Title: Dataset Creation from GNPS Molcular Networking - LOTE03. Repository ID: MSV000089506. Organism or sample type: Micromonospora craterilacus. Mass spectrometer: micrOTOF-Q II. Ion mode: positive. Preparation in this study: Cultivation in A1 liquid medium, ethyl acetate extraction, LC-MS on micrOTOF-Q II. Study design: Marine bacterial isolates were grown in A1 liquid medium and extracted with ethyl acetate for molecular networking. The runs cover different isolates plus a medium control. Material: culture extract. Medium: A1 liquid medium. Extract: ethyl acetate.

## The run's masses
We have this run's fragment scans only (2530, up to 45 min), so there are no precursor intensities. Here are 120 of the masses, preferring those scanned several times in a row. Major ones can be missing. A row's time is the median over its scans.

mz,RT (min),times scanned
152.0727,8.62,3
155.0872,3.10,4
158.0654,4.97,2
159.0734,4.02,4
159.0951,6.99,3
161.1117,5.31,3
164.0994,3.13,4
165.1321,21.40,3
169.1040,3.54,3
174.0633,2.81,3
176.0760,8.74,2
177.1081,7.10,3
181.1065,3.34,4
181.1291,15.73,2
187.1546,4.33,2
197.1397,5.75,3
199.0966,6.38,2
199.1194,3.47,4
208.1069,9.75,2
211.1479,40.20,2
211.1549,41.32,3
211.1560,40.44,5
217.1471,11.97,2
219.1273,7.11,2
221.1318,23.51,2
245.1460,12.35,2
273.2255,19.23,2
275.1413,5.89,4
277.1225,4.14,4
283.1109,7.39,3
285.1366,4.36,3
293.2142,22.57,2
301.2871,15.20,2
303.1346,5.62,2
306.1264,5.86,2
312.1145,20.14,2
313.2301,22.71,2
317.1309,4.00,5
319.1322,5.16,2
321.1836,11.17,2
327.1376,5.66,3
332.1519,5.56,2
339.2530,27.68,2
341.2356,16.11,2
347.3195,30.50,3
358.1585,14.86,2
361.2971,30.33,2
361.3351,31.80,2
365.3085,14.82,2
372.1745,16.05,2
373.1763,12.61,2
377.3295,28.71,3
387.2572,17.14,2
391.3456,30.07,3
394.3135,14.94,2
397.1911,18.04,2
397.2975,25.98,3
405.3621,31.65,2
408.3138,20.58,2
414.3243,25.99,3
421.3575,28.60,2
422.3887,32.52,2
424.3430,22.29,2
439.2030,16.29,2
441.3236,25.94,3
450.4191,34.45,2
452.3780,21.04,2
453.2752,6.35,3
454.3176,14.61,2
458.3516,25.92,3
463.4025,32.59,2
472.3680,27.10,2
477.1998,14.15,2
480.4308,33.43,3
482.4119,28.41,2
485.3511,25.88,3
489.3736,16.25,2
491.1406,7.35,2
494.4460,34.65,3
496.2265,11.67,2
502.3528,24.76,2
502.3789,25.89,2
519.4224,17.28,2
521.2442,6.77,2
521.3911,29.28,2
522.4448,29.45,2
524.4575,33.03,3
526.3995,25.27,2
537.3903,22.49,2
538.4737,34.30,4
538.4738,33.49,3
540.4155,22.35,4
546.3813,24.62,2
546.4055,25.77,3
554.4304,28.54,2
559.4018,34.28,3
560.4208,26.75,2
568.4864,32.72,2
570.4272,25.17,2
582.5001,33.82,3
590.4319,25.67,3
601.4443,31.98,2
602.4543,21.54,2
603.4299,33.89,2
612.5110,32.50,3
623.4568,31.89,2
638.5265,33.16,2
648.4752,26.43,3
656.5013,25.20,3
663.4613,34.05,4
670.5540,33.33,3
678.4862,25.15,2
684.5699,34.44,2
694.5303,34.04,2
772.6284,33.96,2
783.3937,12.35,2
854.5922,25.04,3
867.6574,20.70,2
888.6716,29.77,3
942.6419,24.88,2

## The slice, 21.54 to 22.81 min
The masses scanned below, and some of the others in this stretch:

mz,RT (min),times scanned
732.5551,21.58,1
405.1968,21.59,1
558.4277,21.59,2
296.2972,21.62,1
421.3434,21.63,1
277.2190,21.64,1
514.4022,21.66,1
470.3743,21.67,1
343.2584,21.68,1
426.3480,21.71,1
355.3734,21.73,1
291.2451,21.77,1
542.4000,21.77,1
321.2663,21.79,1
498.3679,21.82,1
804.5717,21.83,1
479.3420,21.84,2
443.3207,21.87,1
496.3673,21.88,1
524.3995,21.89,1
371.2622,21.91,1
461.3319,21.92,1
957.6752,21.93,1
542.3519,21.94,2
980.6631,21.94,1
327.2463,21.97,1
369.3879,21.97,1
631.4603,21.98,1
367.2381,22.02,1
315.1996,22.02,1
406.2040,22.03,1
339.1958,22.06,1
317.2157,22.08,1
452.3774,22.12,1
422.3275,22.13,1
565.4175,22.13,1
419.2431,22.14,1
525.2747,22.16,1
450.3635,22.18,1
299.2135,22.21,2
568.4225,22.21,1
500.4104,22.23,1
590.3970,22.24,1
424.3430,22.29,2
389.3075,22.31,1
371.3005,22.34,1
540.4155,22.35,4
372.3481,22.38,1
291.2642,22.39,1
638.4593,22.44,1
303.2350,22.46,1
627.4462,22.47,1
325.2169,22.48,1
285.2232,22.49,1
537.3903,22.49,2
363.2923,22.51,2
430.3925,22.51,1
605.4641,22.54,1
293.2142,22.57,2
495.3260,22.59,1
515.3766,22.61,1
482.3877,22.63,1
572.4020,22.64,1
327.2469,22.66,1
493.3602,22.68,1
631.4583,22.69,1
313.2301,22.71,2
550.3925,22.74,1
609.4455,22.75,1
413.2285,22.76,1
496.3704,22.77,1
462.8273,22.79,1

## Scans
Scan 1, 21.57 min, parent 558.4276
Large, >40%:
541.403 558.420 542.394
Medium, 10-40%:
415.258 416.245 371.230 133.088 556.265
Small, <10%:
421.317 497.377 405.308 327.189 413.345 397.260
Precursor loses NH3 to 541.403. Ranked ion formulas (unconfirmed): C33H56N3O4+, score 0.72. If C33H56N3O4+: assigned ions: 542.394 C32H52N3O4+, 541.403 C33H53N2O4+, 497.377 C31H49N2O3+, 415.258 C24H35N2O4+, 413.345 C28H45O2+, 405.308 C24H41N2O3+, 371.230 C22H31N2O3+. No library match.

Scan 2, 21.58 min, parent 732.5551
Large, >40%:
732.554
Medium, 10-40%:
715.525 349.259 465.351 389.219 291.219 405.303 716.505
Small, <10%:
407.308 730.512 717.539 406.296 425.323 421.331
Ion C40H75N3NaO7+; neutral C40H75N3O7, RDBE 5; structure open.
Annotated peaks: 291.219 C15H31O5+ | 405.303 C25H41O4+ | 407.308 C20H43N2O6+ | 715.525 C40H72N2NaO7+ (NH3 lost) | 732.554 C40H75N3NaO7+ precursor

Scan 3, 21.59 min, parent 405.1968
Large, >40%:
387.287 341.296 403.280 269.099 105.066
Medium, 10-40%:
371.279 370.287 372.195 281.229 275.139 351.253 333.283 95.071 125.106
No confident formula. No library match.

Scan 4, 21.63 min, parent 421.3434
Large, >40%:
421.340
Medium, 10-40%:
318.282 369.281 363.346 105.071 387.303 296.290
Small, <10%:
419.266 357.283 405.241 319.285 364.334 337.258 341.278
Best ion formula, uncertain: C23H46N2NaO3+. Another ion of the same compound would help confirm this.

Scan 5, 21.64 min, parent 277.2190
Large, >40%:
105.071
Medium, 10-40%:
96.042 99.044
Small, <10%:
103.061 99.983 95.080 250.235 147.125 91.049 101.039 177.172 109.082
Ranked ion formulas (unconfirmed): C18H29O2+, score 0.14. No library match.

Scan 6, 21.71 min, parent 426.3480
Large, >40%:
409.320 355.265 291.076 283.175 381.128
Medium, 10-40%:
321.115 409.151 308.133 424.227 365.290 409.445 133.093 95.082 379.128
Precursor loses NH3 to 409.320. No confident formula. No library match.

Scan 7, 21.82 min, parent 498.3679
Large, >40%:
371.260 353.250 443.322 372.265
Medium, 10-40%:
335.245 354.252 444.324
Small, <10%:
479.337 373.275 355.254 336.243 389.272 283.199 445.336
Best ion formula, uncertain: C28H50NO6+. What was isolated is the M+2 isotope of that ion.

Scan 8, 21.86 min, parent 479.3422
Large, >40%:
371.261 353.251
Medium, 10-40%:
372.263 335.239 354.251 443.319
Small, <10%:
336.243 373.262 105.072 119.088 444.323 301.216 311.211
Ion formula C28H47O6+; adduct and structure open. A better scan would help confirm this. Some main peaks are unassigned, so the spectrum may be mixed.

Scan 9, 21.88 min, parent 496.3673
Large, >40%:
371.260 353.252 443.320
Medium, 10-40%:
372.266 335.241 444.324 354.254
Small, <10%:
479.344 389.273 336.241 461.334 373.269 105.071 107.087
Ion C28H50NO6+, likely [M+NH4]+ of C28H46O6; structure open. Some main peaks are unassigned, so the spectrum may be mixed.

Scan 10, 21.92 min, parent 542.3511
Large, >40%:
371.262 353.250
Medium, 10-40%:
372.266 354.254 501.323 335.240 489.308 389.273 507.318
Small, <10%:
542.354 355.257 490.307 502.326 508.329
Ion C32H48NO6+, likely [M+NH4]+ of C32H44O6; structure open. Likely class: Steroids and steroid derivatives.
Annotated peaks: 353.250 C24H33O2+ (C8H15NO4 lost) | 371.262 C24H35O3+ (C8H13NO3 lost) | 501.323 C30H45O6+ (C2H3N lost) | 542.354 C32H48NO6+ precursor

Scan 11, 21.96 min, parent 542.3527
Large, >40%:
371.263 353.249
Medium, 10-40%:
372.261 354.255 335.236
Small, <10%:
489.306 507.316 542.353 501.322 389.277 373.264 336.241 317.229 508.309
Ion C32H48NO6+, likely [M+NH4]+ of C32H44O6; structure open.
Annotated peaks: 335.236 C24H31O+ | 353.249 C24H33O2+ (C8H15NO4 lost) | 371.263 C24H35O3+ (C8H13NO3 lost) | 489.306 C32H41O4+ (2 H2O + NH3 lost) | 501.322 C30H45O6+ (C2H3N lost) | 507.316 C32H43O5+ (H2O + NH3 lost) | 508.309 C31H42NO5+ | 542.353 C32H48NO6+ precursor

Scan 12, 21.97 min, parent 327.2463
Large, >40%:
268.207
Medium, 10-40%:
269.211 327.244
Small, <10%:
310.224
Ion formula C21H31N2O+; adduct and structure open.
Annotated peaks: 268.207 C19H26N+ (C2H5NO lost) | 327.244 C21H31N2O+ precursor

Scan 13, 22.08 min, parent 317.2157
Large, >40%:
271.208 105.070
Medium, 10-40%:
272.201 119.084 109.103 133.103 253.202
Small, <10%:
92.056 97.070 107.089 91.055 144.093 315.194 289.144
Precursor loses CH2O2 to 271.208. Fragments with one fitting formula: 109.103 C8H13+. No confident formula. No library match.

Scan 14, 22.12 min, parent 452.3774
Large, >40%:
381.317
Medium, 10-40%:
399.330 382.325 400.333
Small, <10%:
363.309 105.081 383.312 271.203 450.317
Best ion formula, uncertain: C27H50NO4+.
Candidates for C27H46O4 [M+NH4]+, with the chance of each: 7alpha,12alpha,24-trihydroxy-5beta-cholestan-3-one, CC(C)C(O)CCC(C)C1CCC2C3C(O)CC4CC(=O)CCC4(C)C3CC(O)C12C 0.04 | 5alpha-Cholest-25-ene-3alpha,7alpha,12alpha,26-tetrol, CC(=CO)CCCC(C)C1CCC2C3C(O)CC4CC(O)CCC4(C)C3CC(O)C12C 0.04 | 3alpha,12alpha,25-Trihydroxy-5beta-cholestan-7-one, CC(CCCC(C)(C)O)C1CCC2C3C(=O)CC4CC(O)CCC4(C)C3CC(O)C12C 0.03 | other 0.89
Annotated peaks: 363.309 C27H39+ | 381.317 C27H41O+ | 399.330 C27H43O2+ (2 H2O + NH3 lost)

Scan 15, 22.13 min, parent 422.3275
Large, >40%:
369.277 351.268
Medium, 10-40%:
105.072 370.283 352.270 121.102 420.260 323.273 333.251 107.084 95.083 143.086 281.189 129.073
Best ion formula, uncertain: C25H44NO4+.
Candidates for C25H40O4 [M+NH4]+, with the chance of each: CC12CCC3C(C(CCCCCC(=O)O)CC4CC(=O)CCC43C)C1CCC2O 0.05 | CC(CCC(=O)O)C1CCC2C3(C)CCC4CC(=O)CCC4(C)C3CC(O)C12C 0.05 | CC(CCC(=O)O)C1CCC2C3C(=O)C(C)C4CC(O)CCC4(C)C3CCC12C 0.04 | other 0.86
Annotated peaks: 105.072 C8H9+ | 107.084 C8H11+ | 121.102 C9H13+ | 143.086 C11H11+ | 323.273 C24H35+ | 351.268 C25H35O+ | 369.277 C25H37O2+ (2 H2O + NH3 lost)

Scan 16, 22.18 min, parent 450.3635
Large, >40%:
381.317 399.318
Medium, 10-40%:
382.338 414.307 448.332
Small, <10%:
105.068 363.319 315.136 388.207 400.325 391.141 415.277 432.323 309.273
Ranked ion formulas (unconfirmed): C27H48NO4+, score 0.08. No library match.

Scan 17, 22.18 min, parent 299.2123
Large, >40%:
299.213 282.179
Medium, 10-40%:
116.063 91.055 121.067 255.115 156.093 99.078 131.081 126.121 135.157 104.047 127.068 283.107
No confident formula. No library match.

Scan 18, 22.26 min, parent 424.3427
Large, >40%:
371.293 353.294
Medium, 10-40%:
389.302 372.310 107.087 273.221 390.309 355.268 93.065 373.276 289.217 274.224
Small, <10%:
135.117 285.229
Best ion formula, uncertain: C25H46NO4+.
Candidates for C25H42O4 [M+NH4]+, with the chance of each: Methyl Deoxycholate, COC(=O)CCC(C)C1CCC2C3CCC4CC(O)CCC4(C)C3CC(O)C12C 0.14 | CC(CCC(=O)O)C1CCC2C3CCC4CC(O)CC(C)C4(C)C3CC(O)C12C 0.07 | COC(=O)CCC(C)C1CCC2C3CC(O)C4CC(O)CCC4(C)C3CCC12C 0.06 | other 0.73
Annotated peaks: 107.087 C8H11+ | 135.117 C10H15+ | 371.293 C25H39O2+ (2 H2O + NH3 lost) | 372.310 C21H42NO4+ (C4H4 lost) | 389.302 C25H41O3+ (H2O + NH3 lost)

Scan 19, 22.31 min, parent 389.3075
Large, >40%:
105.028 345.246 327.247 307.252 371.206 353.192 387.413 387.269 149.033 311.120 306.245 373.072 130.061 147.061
Best ion formula, uncertain: C25H41O3+. Possibly formed in the source. Some main peaks are unassigned, so the spectrum may be mixed.

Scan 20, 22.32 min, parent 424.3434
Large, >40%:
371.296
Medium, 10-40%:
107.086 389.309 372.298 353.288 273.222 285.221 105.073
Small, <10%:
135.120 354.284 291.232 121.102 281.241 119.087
Best ion formula, uncertain: C25H46NO4+.
Annotated peaks: 107.086 C8H11+ | 119.087 C9H11+ | 121.102 C9H13+ | 291.232 C19H31O2+ (C6H15NO2 lost) | 353.288 C25H37O+ | 354.284 C24H36NO+ | 371.296 C25H39O2+ (2 H2O + NH3 lost) | 389.309 C25H41O3+ (H2O + NH3 lost)

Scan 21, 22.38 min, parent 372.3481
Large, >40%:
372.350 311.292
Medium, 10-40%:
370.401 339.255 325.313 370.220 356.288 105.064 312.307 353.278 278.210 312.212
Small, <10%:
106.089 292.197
Best ion formula, uncertain: C22H46NO3+.

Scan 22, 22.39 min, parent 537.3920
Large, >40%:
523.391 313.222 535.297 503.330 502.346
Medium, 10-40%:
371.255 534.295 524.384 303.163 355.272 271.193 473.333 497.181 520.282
No confident formula. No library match.

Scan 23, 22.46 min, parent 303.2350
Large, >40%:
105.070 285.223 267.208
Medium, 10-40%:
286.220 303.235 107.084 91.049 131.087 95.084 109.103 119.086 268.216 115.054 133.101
Ion formula C20H31O2+; adduct and structure open.
Annotated peaks: 105.070 C8H9+ (C12H22O2 lost) | 107.084 C8H11+ (C12H20O2 lost) | 109.103 C8H13+ (C12H18O2 lost) | 115.054 C9H7+ (C11H24O2 lost) | 119.086 C9H11+ (C11H20O2 lost) | 131.087 C10H11+ (C10H20O2 lost) | 133.101 C10H13+ (C10H18O2 lost) | 285.223 C20H29O+ (H2O lost) | 303.235 C20H31O2+ precursor

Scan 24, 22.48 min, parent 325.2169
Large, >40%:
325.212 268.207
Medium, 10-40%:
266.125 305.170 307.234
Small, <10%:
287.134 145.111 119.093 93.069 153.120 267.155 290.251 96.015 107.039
Ion formula C20H30NaO2+; adduct and structure open. Another ion of the same compound would help confirm this.

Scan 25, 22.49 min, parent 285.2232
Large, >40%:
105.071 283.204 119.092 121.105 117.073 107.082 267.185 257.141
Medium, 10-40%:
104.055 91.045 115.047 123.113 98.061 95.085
Ion formula C20H29O+; adduct and structure open. Another ion of the same compound would help confirm this.

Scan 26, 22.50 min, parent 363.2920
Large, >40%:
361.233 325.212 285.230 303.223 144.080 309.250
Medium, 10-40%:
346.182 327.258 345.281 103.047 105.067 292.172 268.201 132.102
Precursor loses H2O to 345.281. No confident formula. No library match.

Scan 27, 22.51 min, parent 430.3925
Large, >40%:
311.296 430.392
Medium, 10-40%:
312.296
Tentatively bis(2-hydroxyethyl)-methyl-(2-octadecanoyloxyethyl)azanium, CCCCCCCCCCCCCCCCCC(=O)OCC[N+](C)(CCO)CCO or a related isomer (C25H52NO4, [M]+).
Annotated peaks: 311.296 C20H39O2+ (C5H13NO2 lost) | 430.392 C25H52NO4+ precursor

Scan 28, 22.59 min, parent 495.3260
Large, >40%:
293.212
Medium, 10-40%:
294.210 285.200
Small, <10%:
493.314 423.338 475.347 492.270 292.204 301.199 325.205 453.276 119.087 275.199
Ranked ion formulas (unconfirmed): C28H48O5P+, score 0.15. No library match.

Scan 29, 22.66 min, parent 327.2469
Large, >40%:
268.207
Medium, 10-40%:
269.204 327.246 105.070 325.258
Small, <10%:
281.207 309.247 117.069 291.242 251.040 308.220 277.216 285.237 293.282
Ranked ion formulas (unconfirmed): C18H35N2OS+, score 0.10. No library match.

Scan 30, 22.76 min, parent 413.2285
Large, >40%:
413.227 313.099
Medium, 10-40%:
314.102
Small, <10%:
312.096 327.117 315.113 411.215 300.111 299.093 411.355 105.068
Ranked ion formulas (unconfirmed): C32H29+, score 0.43. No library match.

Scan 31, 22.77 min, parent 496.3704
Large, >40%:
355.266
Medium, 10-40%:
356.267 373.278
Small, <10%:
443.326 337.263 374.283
Ion formula C28H50NO6+; adduct and structure open. Some main peaks are unassigned, so the spectrum may be mixed.

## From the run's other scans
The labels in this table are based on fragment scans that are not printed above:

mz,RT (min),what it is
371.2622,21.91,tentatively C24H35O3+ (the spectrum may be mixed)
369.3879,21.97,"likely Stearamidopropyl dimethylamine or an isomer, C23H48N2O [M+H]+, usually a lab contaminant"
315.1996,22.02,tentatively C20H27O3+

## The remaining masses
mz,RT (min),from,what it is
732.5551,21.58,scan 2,C40H75N3NaO7+
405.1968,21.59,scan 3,not assigned
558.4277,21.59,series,"probably an ethoxylated polymer, one of a series with steps of C2H4O"
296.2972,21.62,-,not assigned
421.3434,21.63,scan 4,tentatively C23H46N2NaO3+
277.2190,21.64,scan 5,not assigned
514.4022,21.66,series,"probably an ethoxylated polymer, one of a series with steps of C2H4O"
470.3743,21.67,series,"probably an ethoxylated polymer, one of a series with steps of C2H4O"
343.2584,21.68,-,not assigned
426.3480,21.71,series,"probably an ethoxylated polymer, one of a series with steps of C2H4O"
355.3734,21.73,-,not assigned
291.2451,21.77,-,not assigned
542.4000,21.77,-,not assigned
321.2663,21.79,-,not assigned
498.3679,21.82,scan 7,perhaps an isotope peak of C28H50NO6+
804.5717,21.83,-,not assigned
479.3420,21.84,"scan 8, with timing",probably [M+H]+ of the molecule that gives 496.3673 (C28H46O6)
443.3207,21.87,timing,probably [M+H-2H2O]+ of the molecule that gives 496.3673 (C28H46O6)
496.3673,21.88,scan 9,probably C28H46O6 [M+NH4]+ (the spectrum may be mixed)
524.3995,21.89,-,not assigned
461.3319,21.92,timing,probably [M+H-H2O]+ of the molecule that gives 496.3673 (C28H46O6)
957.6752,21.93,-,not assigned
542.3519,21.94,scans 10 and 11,probably C32H44O6 [M+NH4]+
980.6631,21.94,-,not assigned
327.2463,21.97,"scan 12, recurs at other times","C21H31N2O+ (perhaps background, or a peak's tail)"
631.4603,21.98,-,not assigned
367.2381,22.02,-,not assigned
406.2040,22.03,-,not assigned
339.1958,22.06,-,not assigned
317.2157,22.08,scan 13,not assigned
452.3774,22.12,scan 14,tentatively C27H50NO4+
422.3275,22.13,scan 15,tentatively C25H44NO4+
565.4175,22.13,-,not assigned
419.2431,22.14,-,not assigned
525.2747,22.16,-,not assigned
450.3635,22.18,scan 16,not assigned
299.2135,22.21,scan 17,not assigned
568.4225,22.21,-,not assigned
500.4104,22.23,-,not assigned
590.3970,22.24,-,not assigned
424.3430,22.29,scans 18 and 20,tentatively C25H46NO4+
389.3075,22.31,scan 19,tentatively C25H41O3+ (the spectrum may be mixed)
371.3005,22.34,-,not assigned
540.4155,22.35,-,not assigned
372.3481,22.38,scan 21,tentatively C22H46NO3+
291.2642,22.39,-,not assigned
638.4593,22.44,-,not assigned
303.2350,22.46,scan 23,C20H31O2+
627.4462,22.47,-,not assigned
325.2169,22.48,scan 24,probably C20H30NaO2+
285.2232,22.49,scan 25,probably C20H29O+
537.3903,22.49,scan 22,not assigned
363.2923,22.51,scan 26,not assigned
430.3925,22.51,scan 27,"tentatively bis(2-hydroxyethyl)-methyl-(2-octadecanoyloxyethyl)azanium or an isomer, C25H52NO4 [M]+, usually a lab contaminant"
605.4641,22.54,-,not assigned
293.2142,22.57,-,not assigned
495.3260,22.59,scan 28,not assigned
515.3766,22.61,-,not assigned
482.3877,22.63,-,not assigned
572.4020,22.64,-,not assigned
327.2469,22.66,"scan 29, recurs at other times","not assigned (perhaps background, or a peak's tail)"
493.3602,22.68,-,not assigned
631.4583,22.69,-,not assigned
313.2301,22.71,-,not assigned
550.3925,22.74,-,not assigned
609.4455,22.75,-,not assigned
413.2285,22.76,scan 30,not assigned
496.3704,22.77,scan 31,probably C28H50NO6+ (the spectrum may be mixed)
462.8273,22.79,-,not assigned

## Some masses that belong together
- At 21.88 min, 4 masses probably come from one molecule, C28H46O6: 496.3673 [M+NH4]+, 479.3420 [M+H]+, 461.3319 [M+H-H2O]+ and 443.3207 [M+H-2H2O]+.